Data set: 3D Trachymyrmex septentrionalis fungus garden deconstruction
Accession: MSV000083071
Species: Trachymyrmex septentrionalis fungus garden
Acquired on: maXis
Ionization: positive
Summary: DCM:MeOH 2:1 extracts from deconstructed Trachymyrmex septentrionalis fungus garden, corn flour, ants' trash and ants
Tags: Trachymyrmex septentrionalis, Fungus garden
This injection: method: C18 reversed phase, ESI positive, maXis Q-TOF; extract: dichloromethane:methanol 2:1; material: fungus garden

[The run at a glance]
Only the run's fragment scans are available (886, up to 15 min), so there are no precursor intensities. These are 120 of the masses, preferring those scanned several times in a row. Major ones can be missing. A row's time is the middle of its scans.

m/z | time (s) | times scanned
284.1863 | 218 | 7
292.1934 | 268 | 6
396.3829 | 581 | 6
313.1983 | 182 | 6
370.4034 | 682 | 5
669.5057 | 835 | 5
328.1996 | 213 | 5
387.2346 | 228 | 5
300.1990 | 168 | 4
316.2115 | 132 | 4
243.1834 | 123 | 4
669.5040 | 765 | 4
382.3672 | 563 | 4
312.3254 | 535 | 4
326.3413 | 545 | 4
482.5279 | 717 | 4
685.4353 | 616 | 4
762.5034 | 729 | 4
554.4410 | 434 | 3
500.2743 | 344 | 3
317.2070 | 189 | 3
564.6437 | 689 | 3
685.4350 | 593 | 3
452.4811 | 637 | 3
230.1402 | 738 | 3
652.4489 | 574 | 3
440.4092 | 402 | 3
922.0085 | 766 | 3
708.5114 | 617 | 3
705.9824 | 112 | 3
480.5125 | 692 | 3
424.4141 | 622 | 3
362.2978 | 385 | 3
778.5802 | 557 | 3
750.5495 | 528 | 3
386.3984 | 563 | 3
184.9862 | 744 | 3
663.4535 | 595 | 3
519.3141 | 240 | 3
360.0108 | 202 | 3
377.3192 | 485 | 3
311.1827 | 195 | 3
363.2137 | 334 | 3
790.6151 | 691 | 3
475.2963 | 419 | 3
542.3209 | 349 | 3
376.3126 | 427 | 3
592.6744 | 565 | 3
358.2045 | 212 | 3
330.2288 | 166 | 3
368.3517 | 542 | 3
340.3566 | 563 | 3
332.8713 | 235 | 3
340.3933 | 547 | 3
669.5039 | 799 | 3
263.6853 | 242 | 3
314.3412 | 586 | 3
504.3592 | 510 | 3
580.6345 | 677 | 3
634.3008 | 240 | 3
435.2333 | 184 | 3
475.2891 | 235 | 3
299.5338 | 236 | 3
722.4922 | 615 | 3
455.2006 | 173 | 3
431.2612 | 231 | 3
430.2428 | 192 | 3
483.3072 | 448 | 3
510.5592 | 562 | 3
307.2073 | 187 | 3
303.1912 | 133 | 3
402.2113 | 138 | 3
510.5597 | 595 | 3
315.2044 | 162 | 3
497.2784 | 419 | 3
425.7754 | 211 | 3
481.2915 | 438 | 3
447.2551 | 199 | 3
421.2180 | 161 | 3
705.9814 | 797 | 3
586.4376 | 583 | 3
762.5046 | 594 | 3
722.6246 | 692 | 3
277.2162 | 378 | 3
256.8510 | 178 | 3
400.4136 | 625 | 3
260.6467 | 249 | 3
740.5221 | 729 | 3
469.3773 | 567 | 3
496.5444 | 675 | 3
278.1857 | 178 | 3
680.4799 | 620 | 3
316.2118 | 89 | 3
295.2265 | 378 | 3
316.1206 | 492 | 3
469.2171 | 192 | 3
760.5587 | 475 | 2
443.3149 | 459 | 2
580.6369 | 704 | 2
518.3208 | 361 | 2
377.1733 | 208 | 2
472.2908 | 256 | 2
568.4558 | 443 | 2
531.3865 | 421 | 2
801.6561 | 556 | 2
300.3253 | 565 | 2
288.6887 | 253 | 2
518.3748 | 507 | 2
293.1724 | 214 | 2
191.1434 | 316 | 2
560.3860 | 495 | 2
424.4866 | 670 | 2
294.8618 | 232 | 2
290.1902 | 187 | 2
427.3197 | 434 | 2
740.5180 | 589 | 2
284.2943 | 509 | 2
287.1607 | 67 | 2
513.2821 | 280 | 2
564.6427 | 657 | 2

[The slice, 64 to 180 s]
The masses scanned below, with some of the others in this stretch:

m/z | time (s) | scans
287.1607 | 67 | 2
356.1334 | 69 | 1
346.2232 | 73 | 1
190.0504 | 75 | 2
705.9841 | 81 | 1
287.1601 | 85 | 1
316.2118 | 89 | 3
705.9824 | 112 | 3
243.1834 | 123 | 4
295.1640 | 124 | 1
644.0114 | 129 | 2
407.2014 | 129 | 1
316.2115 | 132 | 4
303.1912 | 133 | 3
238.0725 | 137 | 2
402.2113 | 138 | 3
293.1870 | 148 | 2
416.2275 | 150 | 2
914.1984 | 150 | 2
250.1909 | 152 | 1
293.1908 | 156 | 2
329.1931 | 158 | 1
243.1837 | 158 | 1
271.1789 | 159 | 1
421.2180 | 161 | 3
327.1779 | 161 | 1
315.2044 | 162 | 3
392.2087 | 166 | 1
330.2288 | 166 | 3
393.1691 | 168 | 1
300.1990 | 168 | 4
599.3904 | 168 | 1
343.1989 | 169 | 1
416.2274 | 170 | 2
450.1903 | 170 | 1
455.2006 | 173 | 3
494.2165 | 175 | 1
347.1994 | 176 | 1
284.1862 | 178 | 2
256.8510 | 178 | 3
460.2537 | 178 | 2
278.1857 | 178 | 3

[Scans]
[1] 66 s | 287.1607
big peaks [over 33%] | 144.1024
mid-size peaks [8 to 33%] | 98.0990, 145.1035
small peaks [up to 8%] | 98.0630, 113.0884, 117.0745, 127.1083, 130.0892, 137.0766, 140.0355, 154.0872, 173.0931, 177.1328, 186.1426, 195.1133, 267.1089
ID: Tentative composition C13H23N2O5+. (p = 0.60). Class: Carboxylic acids and derivatives.
Peak assignments: 140.0355 C6H6NO3+; 144.1024 C7H14NO2+; 154.0872 C8H12NO2+; 173.0931 C7H13N2O3+; 195.1133 C10H15N2O2+ (C3H8O3 lost)

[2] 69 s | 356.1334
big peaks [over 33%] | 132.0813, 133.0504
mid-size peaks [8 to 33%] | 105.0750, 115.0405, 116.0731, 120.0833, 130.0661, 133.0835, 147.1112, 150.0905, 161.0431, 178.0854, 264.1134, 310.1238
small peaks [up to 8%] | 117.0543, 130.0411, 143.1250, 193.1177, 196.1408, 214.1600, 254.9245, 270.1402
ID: Small ions: 132.0813 C9H10N+, 130.0661 C9H8N+, 117.0543 C5H9O3+. Commonly read as 130.0661 (indole methylene), though other structures fit.

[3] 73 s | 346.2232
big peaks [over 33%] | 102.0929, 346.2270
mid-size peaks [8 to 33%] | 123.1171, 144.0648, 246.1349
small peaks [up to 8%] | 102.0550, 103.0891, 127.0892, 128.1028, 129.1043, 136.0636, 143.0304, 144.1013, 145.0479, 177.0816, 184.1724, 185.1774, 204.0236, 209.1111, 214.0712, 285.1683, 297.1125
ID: Tentative composition C17H32NO6+. This scan alone may not settle the call. Much of the strong signal is not assigned to this ion.

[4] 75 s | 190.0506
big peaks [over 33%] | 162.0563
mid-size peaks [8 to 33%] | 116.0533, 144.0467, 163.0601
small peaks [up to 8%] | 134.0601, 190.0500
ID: Tentatively Kynurenic acid, O=C(O)c1cc(=O)c2ccccc2[nH]1 (C10H7NO3, [M+H]+). This scan alone may not settle the call. (p = 0.61).
Candidates for C10H7NO3 [M+H]+, with the chance of each: Kynurenic acid, O=C(O)c1cc(=O)c2ccccc2[nH]1 61%; 8-hydroxy-2-quinolinecarboxylic acid, O=C(O)c1ccc2cccc(O)c2n1 4%; other 35%
Peak assignments: 134.0601 C8H8NO+ (C2O2 lost); 162.0563 C9H8NO2+ (CO lost); 190.0500 precursor

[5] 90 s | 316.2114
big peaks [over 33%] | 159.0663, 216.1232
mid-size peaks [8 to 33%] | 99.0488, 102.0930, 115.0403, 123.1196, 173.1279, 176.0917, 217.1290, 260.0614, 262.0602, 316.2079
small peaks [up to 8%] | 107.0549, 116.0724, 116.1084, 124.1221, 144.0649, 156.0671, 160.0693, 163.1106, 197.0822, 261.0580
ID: Tentatively COC(=O)CCC(=O)OCCN1C(C)(C)CC(O)CC1(C)C (C16H29NO5, [M+H]+). (p = 0.59).
Candidates for C16H29NO5 [M+H]+, with the chance of each: COC(=O)CCC(=O)OCCN1C(C)(C)CC(O)CC1(C)C 59%; other 41%
Peak assignments: 115.0403 C5H7O3+; 116.1084 C6H14NO+; 144.0649 C6H10NO3+; 156.0671 C7H10NO3+; 159.0663 C7H11O4+; 176.0917 C7H14NO4+; 216.1232 C10H18NO4+

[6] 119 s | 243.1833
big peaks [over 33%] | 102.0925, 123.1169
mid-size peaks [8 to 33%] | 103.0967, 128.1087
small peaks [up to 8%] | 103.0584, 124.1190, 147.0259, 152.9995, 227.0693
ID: Small ions: 123.1169 C9H15+, 102.0925 C5H12NO+.

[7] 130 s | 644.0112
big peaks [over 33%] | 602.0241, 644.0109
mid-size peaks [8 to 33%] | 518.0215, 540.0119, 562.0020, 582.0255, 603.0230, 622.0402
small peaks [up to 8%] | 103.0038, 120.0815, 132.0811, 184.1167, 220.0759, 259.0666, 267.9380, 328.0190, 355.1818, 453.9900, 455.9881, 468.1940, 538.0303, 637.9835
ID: Small ions: 132.0811 C9H10N+, 120.0815 C8H10N+, 103.0038 C3H3O4+.

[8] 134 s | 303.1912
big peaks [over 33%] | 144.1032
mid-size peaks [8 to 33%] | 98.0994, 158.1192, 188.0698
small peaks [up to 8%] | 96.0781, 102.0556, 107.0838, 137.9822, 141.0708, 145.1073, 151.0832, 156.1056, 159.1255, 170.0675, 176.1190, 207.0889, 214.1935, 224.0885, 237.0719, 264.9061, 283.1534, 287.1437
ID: Ion C14H27N2O5+, likely [M+H]+ of C14H26N2O5; structure open. (p = 0.90). Class: Carboxylic acids and derivatives. This scan alone may not settle the call.
Peak assignments: 102.0556 C4H8NO2+; 141.0708 C11H9+; 144.1032 C7H14NO2+; 158.1192 C8H16NO2+

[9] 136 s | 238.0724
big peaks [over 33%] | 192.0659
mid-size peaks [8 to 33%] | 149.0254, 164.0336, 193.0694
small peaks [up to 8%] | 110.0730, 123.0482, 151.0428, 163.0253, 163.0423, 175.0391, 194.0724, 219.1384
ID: Ion C11H12NO5+, likely [M+H]+ of C11H11NO5; structure open. This scan alone may not settle the call. (p = 0.86).
Peak assignments: 175.0391 C10H7O3+ (CH5NO2 lost); 192.0659 C10H10NO3+ (CH2O2 lost)

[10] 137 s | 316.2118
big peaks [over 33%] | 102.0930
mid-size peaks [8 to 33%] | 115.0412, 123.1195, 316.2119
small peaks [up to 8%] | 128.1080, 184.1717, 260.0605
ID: The ion is C16H30NO5+. This scan alone may not settle the call. Much of the strong signal is not assigned to this ion.

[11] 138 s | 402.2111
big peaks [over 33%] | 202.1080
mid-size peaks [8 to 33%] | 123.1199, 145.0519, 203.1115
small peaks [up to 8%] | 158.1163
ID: Ion C19H32NO8+, likely [M+H]+ of C19H31NO8; structure open. (p = 0.93). Class: Carboxylic acids and derivatives.
Candidates for C19H31NO8 [M+H]+, with the chance of each: CC1(C)CC(OC(=O)CCC(=O)O)CC(C)(C)N1CCOC(=O)CCC(=O)O (in silico) 22%; other 78%
Peak assignments: 145.0519 C9H7NO+•; 202.1080 C9H16NO4+

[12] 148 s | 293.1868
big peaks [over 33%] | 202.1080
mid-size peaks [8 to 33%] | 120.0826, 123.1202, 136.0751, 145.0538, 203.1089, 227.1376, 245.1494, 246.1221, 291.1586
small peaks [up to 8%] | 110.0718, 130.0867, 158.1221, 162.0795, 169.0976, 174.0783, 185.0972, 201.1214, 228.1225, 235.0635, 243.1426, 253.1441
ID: Tentative composition C16H25N2O3+. This scan alone may not settle the call. Much of the strong signal is not assigned to this ion.

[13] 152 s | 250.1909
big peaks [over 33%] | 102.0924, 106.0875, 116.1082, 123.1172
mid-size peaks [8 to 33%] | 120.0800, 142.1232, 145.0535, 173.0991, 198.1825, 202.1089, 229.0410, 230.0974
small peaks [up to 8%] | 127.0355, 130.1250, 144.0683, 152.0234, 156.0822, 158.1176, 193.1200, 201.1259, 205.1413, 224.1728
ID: Small ions: 123.1172 C9H15+, 116.1082 C6H14NO+, 102.0924 C5H12NO+.

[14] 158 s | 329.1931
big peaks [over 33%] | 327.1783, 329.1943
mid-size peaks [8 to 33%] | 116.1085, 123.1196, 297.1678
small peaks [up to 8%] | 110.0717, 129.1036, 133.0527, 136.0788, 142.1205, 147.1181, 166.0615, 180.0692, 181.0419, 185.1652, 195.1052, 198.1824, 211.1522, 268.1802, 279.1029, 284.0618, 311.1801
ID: Neutral losses: CH4O to 297.1678. Small ions: 116.1085 C6H14NO+.

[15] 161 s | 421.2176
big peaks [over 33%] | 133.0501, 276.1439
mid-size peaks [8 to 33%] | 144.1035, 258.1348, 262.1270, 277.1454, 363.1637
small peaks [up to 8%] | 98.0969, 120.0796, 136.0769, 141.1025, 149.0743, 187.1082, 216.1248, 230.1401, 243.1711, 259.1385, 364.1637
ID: Small ions: 144.1035 C7H14NO2+, 98.0969 C6H12N+.

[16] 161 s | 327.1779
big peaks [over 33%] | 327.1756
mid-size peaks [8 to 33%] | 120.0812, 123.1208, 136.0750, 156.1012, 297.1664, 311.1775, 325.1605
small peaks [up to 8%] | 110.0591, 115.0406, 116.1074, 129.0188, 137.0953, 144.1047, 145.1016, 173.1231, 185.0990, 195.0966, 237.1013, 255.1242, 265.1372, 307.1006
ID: Small ions: 145.1016 C11H13+, 120.0812 C8H10N+. Commonly read as 120.0812 (phenylalanine immonium), though other structures fit.

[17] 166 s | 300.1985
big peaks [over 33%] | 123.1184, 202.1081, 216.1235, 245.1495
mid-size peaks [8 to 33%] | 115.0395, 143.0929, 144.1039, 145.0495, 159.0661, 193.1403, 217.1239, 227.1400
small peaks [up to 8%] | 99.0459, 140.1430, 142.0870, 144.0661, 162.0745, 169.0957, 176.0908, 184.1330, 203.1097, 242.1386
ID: Small ions: 140.1430 C9H18N+.

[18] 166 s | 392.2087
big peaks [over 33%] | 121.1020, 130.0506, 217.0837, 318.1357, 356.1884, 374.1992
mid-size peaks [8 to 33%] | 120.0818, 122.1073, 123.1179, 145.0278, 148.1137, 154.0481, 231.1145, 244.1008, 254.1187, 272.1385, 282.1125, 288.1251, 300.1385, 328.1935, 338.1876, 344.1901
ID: Tentative formulas, best first: C20H31N3O3P+, score 0.71. The first would be C20H30N3O3P as [M+H]+. Under C20H31N3O3P+: peaks explained: 148.1137 C10H14N+, 123.1179 C9H15+, 121.1020 C9H13+, 120.0818 C8H10N+. Neutral losses: H2O to 374.1992, 2 H2O to 356.1884, CH2O2 + H2O to 328.1935.

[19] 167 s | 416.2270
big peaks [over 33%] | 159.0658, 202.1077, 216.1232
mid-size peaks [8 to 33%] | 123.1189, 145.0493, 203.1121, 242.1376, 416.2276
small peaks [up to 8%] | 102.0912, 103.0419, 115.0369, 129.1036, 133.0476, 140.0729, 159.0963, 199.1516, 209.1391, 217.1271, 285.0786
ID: Ion C20H34NO8+, likely [M+H]+ of C20H33NO8; structure open. This scan alone may not settle the call. (p = 0.91).
Candidates for C20H33NO8 [M+H]+, with the chance of each: COC(=O)CCC(=O)OCCN1C(C)(C)CC(OC(=O)CCC(=O)O)CC1(C)C (in silico) 16%; other 84%
Peak assignments: 102.0912 C5H12NO+; 145.0493 C6H9O4+; 159.0658 C7H11O4+; 202.1077 C9H16NO4+; 209.1391 C9H21O5+; 216.1232 C10H18NO4+; 416.2276 precursor

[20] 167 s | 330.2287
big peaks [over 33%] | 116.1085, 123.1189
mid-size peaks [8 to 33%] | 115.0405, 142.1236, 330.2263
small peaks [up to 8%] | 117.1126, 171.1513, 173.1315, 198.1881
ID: Tentative composition C17H32NO5+. This scan alone may not settle the call. Much of the strong signal is not assigned to this ion.

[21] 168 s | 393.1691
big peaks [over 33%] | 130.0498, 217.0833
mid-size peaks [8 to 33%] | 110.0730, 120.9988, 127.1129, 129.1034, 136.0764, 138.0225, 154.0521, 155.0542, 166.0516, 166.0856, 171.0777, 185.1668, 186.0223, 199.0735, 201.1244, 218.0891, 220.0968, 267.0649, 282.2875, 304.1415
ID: Ion C16H29N2O7S+, likely [M+H]+ of C16H28N2O7S; structure open. This scan alone may not settle the call. (p = 0.80).
Peak assignments: 127.1129 C8H15O+; 129.1034 C6H13N2O+; 130.0498 C5H8NO3+; 136.0764 C8H10NO+; 138.0225 C3H8NO3S+; 154.0521 C10H6N2+•; 166.0516 C8H8NO3+; 171.0777 C7H11N2O3+; 186.0223 C7H8NO3S+; 201.1244 C9H17N2O3+; 217.0833 C8H13N2O5+; 267.0649 C8H15N2O6S+; 304.1415 C13H22NO7+ (C3H7NS lost)

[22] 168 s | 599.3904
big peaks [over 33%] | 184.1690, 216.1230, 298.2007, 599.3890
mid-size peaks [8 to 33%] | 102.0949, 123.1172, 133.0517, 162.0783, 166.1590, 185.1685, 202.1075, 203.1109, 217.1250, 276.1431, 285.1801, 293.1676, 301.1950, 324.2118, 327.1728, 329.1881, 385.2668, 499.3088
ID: Small ions: 166.1590 C11H20N+, 123.1172 C9H15+.

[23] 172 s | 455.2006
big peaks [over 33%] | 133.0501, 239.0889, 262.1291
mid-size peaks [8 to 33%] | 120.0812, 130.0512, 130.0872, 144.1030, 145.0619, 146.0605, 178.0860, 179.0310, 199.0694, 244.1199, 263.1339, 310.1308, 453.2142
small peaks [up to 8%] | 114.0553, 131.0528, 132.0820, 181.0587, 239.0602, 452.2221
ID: Small ions: 144.1030 C7H14NO2+, 132.0820 C9H10N+, 130.0872 C6H12NO2+, 130.0512 C5H8NO3+, 120.0812 C8H10N+, 114.0553 C5H8NO2+.

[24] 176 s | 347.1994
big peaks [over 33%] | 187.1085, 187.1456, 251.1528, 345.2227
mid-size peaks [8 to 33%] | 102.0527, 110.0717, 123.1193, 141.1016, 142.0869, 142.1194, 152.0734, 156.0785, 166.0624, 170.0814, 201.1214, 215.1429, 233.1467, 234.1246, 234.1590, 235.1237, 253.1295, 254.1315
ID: Unassigned.

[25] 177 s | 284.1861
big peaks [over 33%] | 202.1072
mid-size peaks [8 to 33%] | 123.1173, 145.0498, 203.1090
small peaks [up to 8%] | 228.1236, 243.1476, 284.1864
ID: Tentative composition C15H26NO4+. This scan alone may not settle the call. (p = 0.84).
Peak assignments: 123.1173 C9H15+; 145.0498 C6H9O4+; 202.1072 C9H16NO4+ (C6H10 lost); 228.1236 C11H18NO4+ (C4H8 lost); 284.1864 precursor

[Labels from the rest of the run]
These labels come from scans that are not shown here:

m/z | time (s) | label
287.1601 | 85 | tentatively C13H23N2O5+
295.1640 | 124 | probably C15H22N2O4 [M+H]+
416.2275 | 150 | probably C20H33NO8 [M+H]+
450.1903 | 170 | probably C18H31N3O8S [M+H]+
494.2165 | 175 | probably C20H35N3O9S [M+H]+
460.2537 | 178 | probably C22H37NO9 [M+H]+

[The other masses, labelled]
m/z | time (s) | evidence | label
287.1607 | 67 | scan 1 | tentatively C13H23N2O5+
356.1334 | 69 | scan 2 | unknown
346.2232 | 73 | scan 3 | tentatively C17H32NO6+ (the spectrum may be mixed)
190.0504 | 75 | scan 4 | tentatively Kynurenic acid, C10H7NO3 [M+H]+
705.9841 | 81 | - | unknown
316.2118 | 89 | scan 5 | tentatively COC(=O)CCC(=O)OCCN1C(C)(C)CC(O)CC1(C)C, C16H29NO5 [M+H]+, usually a lab contaminant
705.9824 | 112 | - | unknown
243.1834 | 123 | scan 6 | unknown
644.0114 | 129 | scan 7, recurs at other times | unknown (perhaps background, or a peak's tail)
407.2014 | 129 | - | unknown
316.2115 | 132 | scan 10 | probably C16H30NO5+ (the spectrum may be mixed)
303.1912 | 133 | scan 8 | probably C14H26N2O5 [M+H]+
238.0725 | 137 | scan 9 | probably C11H11NO5 [M+H]+
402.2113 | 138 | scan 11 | probably C19H31NO8 [M+H]+
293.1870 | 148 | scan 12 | tentatively C16H25N2O3+ (the spectrum may be mixed)
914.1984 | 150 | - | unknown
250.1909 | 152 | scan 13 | unknown
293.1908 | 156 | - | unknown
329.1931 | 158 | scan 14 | unknown
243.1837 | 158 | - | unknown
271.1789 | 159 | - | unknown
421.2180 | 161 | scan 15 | unknown
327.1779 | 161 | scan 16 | unknown
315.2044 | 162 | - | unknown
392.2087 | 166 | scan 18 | unknown
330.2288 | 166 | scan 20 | tentatively C17H32NO5+ (the spectrum may be mixed)
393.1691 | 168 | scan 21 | probably C16H28N2O7S [M+H]+
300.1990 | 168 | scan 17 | unknown
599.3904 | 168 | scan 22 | unknown
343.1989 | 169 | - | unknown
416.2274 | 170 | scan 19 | probably C20H33NO8 [M+H]+
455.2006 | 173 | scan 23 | unknown
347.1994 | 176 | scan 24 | unknown
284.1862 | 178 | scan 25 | tentatively C15H26NO4+
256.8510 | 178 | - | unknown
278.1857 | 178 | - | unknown